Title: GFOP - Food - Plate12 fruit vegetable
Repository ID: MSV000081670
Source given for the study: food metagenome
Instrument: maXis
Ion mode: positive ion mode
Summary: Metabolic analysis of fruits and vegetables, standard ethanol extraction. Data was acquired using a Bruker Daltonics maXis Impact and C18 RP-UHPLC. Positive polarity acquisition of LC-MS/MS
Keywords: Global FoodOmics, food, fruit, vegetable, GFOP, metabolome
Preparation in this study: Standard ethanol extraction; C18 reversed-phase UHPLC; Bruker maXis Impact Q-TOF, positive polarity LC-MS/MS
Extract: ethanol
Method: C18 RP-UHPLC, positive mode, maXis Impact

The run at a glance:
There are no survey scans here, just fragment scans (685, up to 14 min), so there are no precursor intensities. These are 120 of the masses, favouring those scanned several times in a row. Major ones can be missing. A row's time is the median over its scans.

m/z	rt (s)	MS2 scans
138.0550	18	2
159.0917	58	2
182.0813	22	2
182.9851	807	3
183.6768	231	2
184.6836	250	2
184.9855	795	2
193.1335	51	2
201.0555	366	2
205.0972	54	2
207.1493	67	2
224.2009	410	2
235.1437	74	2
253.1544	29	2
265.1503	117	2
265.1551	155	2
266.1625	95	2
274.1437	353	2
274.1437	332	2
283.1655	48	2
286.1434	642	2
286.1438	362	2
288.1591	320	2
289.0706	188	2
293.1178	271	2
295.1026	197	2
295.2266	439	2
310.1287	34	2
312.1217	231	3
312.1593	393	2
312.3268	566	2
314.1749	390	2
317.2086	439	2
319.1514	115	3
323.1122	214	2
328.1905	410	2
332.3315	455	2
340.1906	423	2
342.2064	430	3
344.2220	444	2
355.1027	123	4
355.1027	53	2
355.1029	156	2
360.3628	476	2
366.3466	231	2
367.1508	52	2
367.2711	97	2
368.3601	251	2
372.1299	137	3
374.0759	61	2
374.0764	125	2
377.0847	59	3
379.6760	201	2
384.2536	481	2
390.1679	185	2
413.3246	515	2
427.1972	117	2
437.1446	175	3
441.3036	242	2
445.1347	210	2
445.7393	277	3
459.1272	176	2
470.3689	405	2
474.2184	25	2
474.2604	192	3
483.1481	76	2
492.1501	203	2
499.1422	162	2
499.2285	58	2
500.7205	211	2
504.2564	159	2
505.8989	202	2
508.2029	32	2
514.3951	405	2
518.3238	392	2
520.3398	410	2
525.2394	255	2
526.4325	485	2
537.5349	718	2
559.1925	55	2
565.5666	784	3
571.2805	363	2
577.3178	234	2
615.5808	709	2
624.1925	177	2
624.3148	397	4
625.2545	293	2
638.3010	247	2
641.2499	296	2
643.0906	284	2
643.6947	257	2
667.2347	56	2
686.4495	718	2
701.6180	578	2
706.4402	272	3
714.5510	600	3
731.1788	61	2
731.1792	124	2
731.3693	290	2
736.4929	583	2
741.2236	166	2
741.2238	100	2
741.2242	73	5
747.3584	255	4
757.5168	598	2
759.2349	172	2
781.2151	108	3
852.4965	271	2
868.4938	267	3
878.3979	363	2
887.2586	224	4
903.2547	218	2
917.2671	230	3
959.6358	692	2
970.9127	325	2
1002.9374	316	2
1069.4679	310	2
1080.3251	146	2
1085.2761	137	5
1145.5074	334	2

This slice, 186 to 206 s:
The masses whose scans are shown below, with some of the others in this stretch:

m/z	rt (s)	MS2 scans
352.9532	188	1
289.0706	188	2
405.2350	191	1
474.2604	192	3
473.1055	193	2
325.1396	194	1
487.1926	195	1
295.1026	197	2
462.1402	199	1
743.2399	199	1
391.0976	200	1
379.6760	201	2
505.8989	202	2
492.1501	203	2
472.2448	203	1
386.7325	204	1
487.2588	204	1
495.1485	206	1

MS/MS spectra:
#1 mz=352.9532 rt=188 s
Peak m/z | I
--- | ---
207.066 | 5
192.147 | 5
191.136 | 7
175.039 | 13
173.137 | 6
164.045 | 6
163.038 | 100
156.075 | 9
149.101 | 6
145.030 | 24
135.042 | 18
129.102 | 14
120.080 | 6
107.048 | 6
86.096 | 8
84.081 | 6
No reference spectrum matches. Formula: undetermined. By mass alone: 129.102 C6H13N2O+, 84.081 C5H10N+.

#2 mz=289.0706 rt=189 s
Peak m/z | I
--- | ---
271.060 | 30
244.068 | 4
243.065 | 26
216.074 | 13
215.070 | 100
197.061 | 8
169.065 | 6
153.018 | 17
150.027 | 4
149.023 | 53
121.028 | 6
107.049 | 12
[M+H]+ of C15H12O6; probably Dihydrokaempferol, O=C1c2c(O)cc(O)cc2OC(c2ccc(O)cc2)C1O or a near isomer. Estimated probability 0.70.
Peak assignments:
  271.060: C15H11O5+ loss of H2O
  243.065: C14H11O4+ loss of CH2O2
  215.070: C13H11O3+ loss of C2H2O3
  197.061: C13H9O2+ loss of C2H4O4
  169.065: C12H9O+ loss of C3H4O5
  153.018: C7H5O4+ loss of C8H8O2
  149.023: C8H5O3+ loss of C7H8O3
  121.028: C7H5O2+ loss of C8H8O4
  107.049: C7H7O+ loss of C8H6O5

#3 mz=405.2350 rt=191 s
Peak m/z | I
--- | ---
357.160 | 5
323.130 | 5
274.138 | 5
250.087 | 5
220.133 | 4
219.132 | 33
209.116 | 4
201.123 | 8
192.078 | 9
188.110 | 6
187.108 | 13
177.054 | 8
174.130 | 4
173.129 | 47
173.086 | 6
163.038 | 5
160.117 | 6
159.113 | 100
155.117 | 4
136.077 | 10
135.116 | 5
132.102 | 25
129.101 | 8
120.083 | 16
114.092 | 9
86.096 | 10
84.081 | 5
Ion C17H33N4O7+, likely [M+H]+ of C17H32N4O7; structure open. Estimated probability 0.97. Class: Polypeptides.
Peak assignments:
  201.123: C9H17N2O3+
  187.108: C8H15N2O3+
  177.054: C10H9O3+
  173.129: C8H17N2O2+
  163.038: C9H7O3+
  159.113: C7H15N2O2+
  136.077: C8H10NO+
  135.116: C10H15+
  132.102: C6H14NO2+
  114.092: C6H12NO+
  86.096: C5H12N+
  84.081: C5H10N+
Ranked candidates for C17H32N4O7 [M+H]+:
  CC(C)CC(NC(=O)C(CO)NC(=O)C(NC(=O)C(N)CO)C(C)C)C(=O)O (in silico) 16%
  CCC(C)C(NC(=O)C(CO)NC(=O)C(NC(=O)C(N)CO)C(C)C)C(=O)O (in silico) 6%
  none of these 78%

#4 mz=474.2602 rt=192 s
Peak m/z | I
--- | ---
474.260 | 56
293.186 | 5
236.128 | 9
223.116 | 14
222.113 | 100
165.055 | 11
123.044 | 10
Likely Di-dihydrocaffeoyl spermidine, O=C(CCc1ccc(O)c(O)c1)NCCCCNCCCNC(=O)CCc1ccc(O)c(O)c1 (C25H35N3O6, [M+H]+). Estimated probability 0.80.
Peak assignments:
  474.260: C25H36N3O6+ precursor
  293.186: C16H25N2O3+ loss of C9H11NO3
  236.128: C13H18NO3+
  222.113: C12H16NO3+
  165.055: C9H9O3+
  123.044: C7H7O2+
Ranked candidates for C25H35N3O6 [M+H]+:
  Di-dihydrocaffeoyl spermidine, O=C(CCc1ccc(O)c(O)c1)NCCCCNCCCNC(=O)CCc1ccc(O)c(O)c1 80%
  NCCCCN(CCCNC(=O)CCc1ccc(O)c(O)c1)C(=O)CCc1ccc(O)c(O)c1 6%
  NCCCNCCCCN(C(=O)CCc1ccc(O)c(O)c1)C(=O)CCc1ccc(O)c(O)c1 3%
  NCCCN(CCCCNC(=O)CCc1ccc(O)c(O)c1)C(=O)CCc1ccc(O)c(O)c1 3%
  none of these 8%

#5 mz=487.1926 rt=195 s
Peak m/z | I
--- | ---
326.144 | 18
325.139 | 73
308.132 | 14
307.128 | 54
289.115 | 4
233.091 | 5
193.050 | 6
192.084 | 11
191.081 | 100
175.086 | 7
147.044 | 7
Ion C21H31N2O11+, likely [M+H]+ of C21H30N2O11; structure open. Estimated probability 0.85.
Peak assignments:
  325.139: C15H21N2O6+ loss of C6H10O5
  307.128: C15H19N2O5+ loss of C6H12O6
  233.091: C12H13N2O3+
  193.050: C10H9O4+
  191.081: C10H11N2O2+
  175.086: C10H11N2O+
  147.044: C9H7O2+

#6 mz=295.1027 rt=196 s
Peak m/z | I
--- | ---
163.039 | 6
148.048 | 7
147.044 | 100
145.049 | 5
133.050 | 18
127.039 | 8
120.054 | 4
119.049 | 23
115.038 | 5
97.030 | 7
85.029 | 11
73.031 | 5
Best ion formula, uncertain: C11H19O9+. This scan alone may not settle the call. Estimated probability 0.71.
Peak assignments:
  163.039: C9H7O3+
  147.044: C9H7O2+
  145.049: C6H9O4+ loss of C5H10O5
  133.050: C5H9O4+ loss of C6H10O5
  127.039: C6H7O3+ loss of C5H12O6
  119.049: C8H7O+
  115.038: C5H7O3+ loss of C6H12O6
  85.029: C4H5O2+

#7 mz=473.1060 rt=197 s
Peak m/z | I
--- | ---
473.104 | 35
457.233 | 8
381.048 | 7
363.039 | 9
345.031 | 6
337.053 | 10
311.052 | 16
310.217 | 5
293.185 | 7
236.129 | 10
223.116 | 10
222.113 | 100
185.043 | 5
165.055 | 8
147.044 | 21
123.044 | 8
The ion is C21H22NaO11+. This scan alone may not settle the call. Some main peaks are unassigned, so the spectrum may be mixed.

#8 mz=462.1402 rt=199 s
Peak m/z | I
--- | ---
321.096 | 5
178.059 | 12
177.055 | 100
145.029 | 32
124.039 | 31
Ion C22H24NO10+, likely [M+H]+ of C22H23NO10; structure open. Estimated probability 0.95.
Peak assignments:
  321.096: C16H17O7+ loss of C6H7NO3
  177.055: C10H9O3+
  145.029: C9H5O2+
  124.039: C6H6NO2+
Ranked candidates for C22H23NO10 [M+H]+:
  COc1cc(C=CC(=O)OCC2OC(OC(=O)c3cccnc3)C(O)C(O)C2O)ccc1O (in silico) 10%
  COc1cc(C=CC(=O)OCC2OC([n+]3cccc(C(=O)[O-])c3)C(O)C(O)C2O)ccc1O (in silico) 6%
  none of these 84%

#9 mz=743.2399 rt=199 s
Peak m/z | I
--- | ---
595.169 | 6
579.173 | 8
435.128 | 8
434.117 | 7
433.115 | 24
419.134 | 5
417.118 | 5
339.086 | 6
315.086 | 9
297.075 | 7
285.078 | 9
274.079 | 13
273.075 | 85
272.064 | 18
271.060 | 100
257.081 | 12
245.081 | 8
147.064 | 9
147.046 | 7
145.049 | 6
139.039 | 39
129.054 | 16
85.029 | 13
Ion C33H43O19+, likely [M+H]+ of C33H42O19; structure open. Estimated probability 0.84.
Peak assignments:
  579.173: C27H31O14+ loss of C6H12O5
  435.128: C21H23O10+
  433.115: C21H21O10+
  419.134: C21H23O9+
  417.118: C21H21O9+
  339.086: C19H15O6+
  315.086: C17H15O6+
  297.075: C17H13O5+
  273.075: C15H13O5+
  271.060: C15H11O5+
  257.081: C15H13O4+
  245.081: C14H13O4+
  145.049: C6H9O4+
  139.039: C7H7O3+
  129.054: C6H9O3+
  85.029: C4H5O2+
Ranked candidates for C33H42O19 [M+H]+:
  CC1OC(OCC2OC(Oc3cc(O)c4c(c3)OC(c3ccc(OC5OC(CO)C(O)C(O)C5O)cc3)CC4=O)C(O)C(O)C2O)C(O)C(O)C1O 8%
  CC1OC(OC2C(Oc3cc(O)c4c(c3)OC(c3ccc(O)cc3)CC4=O)OC(COC3OC(CO)C(O)C(O)C3O)C(O)C2O)C(O)C(O)C1O (in silico) 8%
  CC1OC(OC2C(Oc3cc(O)c4c(c3)OC(c3ccc(O)cc3)CC4=O)OC(CO)C(O)C2O)C(O)C(O)C1OC1OC(CO)C(O)C(O)C1O 6%
  CC1OC(OC2C(Oc3cc(O)c4c(c3)OC(c3ccc(OC5OC(CO)C(O)C(O)C5O)cc3)CC4=O)OC(CO)C(O)C2O)C(O)C(O)C1O 4%
  none of these 74%

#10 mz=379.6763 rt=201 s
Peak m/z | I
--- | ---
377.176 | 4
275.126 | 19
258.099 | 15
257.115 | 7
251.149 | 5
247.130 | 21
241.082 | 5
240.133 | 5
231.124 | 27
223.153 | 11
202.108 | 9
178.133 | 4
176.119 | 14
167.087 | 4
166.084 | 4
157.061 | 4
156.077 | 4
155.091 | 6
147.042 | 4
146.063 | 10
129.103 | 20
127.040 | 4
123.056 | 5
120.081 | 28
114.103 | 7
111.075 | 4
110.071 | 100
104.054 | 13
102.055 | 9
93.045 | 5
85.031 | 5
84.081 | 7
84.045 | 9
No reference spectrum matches. Formula: undetermined. By mass alone: 120.081 C8H10N+, 110.071 C5H8N3+, 102.055 C4H8NO2+, 84.081 C5H10N+. Often a marker: 120.081 (phenylalanine immonium), 110.071 (histidine immonium); isomers are possible.

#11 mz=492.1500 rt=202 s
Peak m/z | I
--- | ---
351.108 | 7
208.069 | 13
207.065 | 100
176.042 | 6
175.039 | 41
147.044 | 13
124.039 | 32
Ion C23H26NO11+, likely [M+H]+ of C23H25NO11; structure open. Estimated probability 0.96. Class: Cinnamic acids and derivatives.
Peak assignments:
  351.108: C17H19O8+ loss of C6H7NO3
  207.065: C11H11O4+
  175.039: C10H7O3+
  147.044: C9H7O2+
  124.039: C6H6NO2+
Ranked candidates for C23H25NO11 [M+H]+:
  COc1cc(C=CC(=O)OCC2OC(OC(=O)c3cccnc3)C(O)C(O)C2O)cc(OC)c1O (in silico) 21%
  none of these 79%

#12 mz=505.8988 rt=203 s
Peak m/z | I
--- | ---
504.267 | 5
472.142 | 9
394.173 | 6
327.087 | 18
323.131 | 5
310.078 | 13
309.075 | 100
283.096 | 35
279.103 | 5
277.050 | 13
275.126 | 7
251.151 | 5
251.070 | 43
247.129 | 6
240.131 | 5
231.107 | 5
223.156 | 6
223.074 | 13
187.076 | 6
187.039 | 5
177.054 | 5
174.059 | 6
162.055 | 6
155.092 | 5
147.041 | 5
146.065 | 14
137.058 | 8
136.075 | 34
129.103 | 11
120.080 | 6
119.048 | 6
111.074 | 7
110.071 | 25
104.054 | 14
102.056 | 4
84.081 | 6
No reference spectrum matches. Formula: undetermined. By mass alone: 129.103 C6H13N2O+, 120.080 C8H10N+, 110.071 C5H8N3+, 84.081 C5H10N+. Often a marker: 110.071 (histidine immonium); isomers are possible.

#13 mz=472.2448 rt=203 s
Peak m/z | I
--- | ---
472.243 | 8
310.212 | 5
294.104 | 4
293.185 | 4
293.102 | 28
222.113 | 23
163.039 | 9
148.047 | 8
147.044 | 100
Tentatively O=C(C=Cc1ccc(O)c(O)c1)NCCCCNCCCNC(=O)CCc1ccc(O)c(O)c1 (C25H33N3O6, [M+H]+). Estimated probability 0.58.
Peak assignments:
  472.243: C25H34N3O6+ precursor
  310.212: C16H28N3O3+ loss of C9H6O3
  293.185: C16H25N2O3+ loss of C9H9NO3
  293.102: C15H17O6+ loss of C10H17N3
  222.113: C12H16NO3+
  163.039: C9H7O3+
  147.044: C9H7O2+
Ranked candidates for C25H33N3O6 [M+H]+:
  O=C(C=Cc1ccc(O)c(O)c1)NCCCCNCCCNC(=O)CCc1ccc(O)c(O)c1 58%
  none of these 42%

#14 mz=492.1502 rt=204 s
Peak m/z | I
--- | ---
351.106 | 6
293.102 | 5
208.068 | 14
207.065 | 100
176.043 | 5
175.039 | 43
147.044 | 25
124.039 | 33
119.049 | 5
Ion C23H26NO11+, likely [M+H]+ of C23H25NO11; structure open. Estimated probability 0.96.
Peak assignments:
  351.106: C17H19O8+ loss of C6H7NO3
  293.102: C15H17O6+ loss of C8H9NO5
  207.065: C11H11O4+
  175.039: C10H7O3+
  147.044: C9H7O2+
  124.039: C6H6NO2+
  119.049: C8H7O+
Ranked candidates for C23H25NO11 [M+H]+:
  COc1cc(C=CC(=O)OCC2OC(OC(=O)c3cccnc3)C(O)C(O)C2O)cc(OC)c1O (in silico) 21%
  none of these 79%

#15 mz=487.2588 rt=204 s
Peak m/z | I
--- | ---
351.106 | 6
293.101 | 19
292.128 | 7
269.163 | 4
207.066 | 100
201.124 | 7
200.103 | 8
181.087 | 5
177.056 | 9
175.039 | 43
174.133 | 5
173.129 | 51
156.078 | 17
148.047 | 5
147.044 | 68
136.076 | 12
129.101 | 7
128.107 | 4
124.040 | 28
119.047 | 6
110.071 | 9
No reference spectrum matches. Formula: undetermined. By mass alone: 173.129 C8H17N2O2+, 136.076 C8H10NO+, 124.040 C6H6NO2+.

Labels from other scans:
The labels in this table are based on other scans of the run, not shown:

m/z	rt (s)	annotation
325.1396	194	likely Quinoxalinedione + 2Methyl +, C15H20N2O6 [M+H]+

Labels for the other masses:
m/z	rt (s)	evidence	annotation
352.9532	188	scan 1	unknown
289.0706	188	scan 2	likely Dihydrokaempferol or an isomer, C15H12O6 [M+H]+
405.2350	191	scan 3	probably C17H32N4O7 [M+H]+
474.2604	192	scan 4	likely Di-dihydrocaffeoyl spermidine, C25H35N3O6 [M+H]+
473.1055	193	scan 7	probably C21H22NaO11+ (the spectrum may be mixed)
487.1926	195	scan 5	probably C21H30N2O11 [M+H]+
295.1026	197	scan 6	tentatively C11H19O9+
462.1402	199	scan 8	probably C22H23NO10 [M+H]+
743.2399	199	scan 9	probably C33H42O19 [M+H]+
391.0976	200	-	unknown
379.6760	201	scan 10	unknown
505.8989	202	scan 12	unknown
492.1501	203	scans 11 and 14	probably C23H25NO11 [M+H]+
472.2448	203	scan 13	tentatively O=C(C=Cc1ccc(O)c(O)c1)NCCCCNCCCNC(=O)CCc1ccc(O)c(O)c1, C25H33N3O6 [M+H]+
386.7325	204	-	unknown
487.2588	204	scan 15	unknown
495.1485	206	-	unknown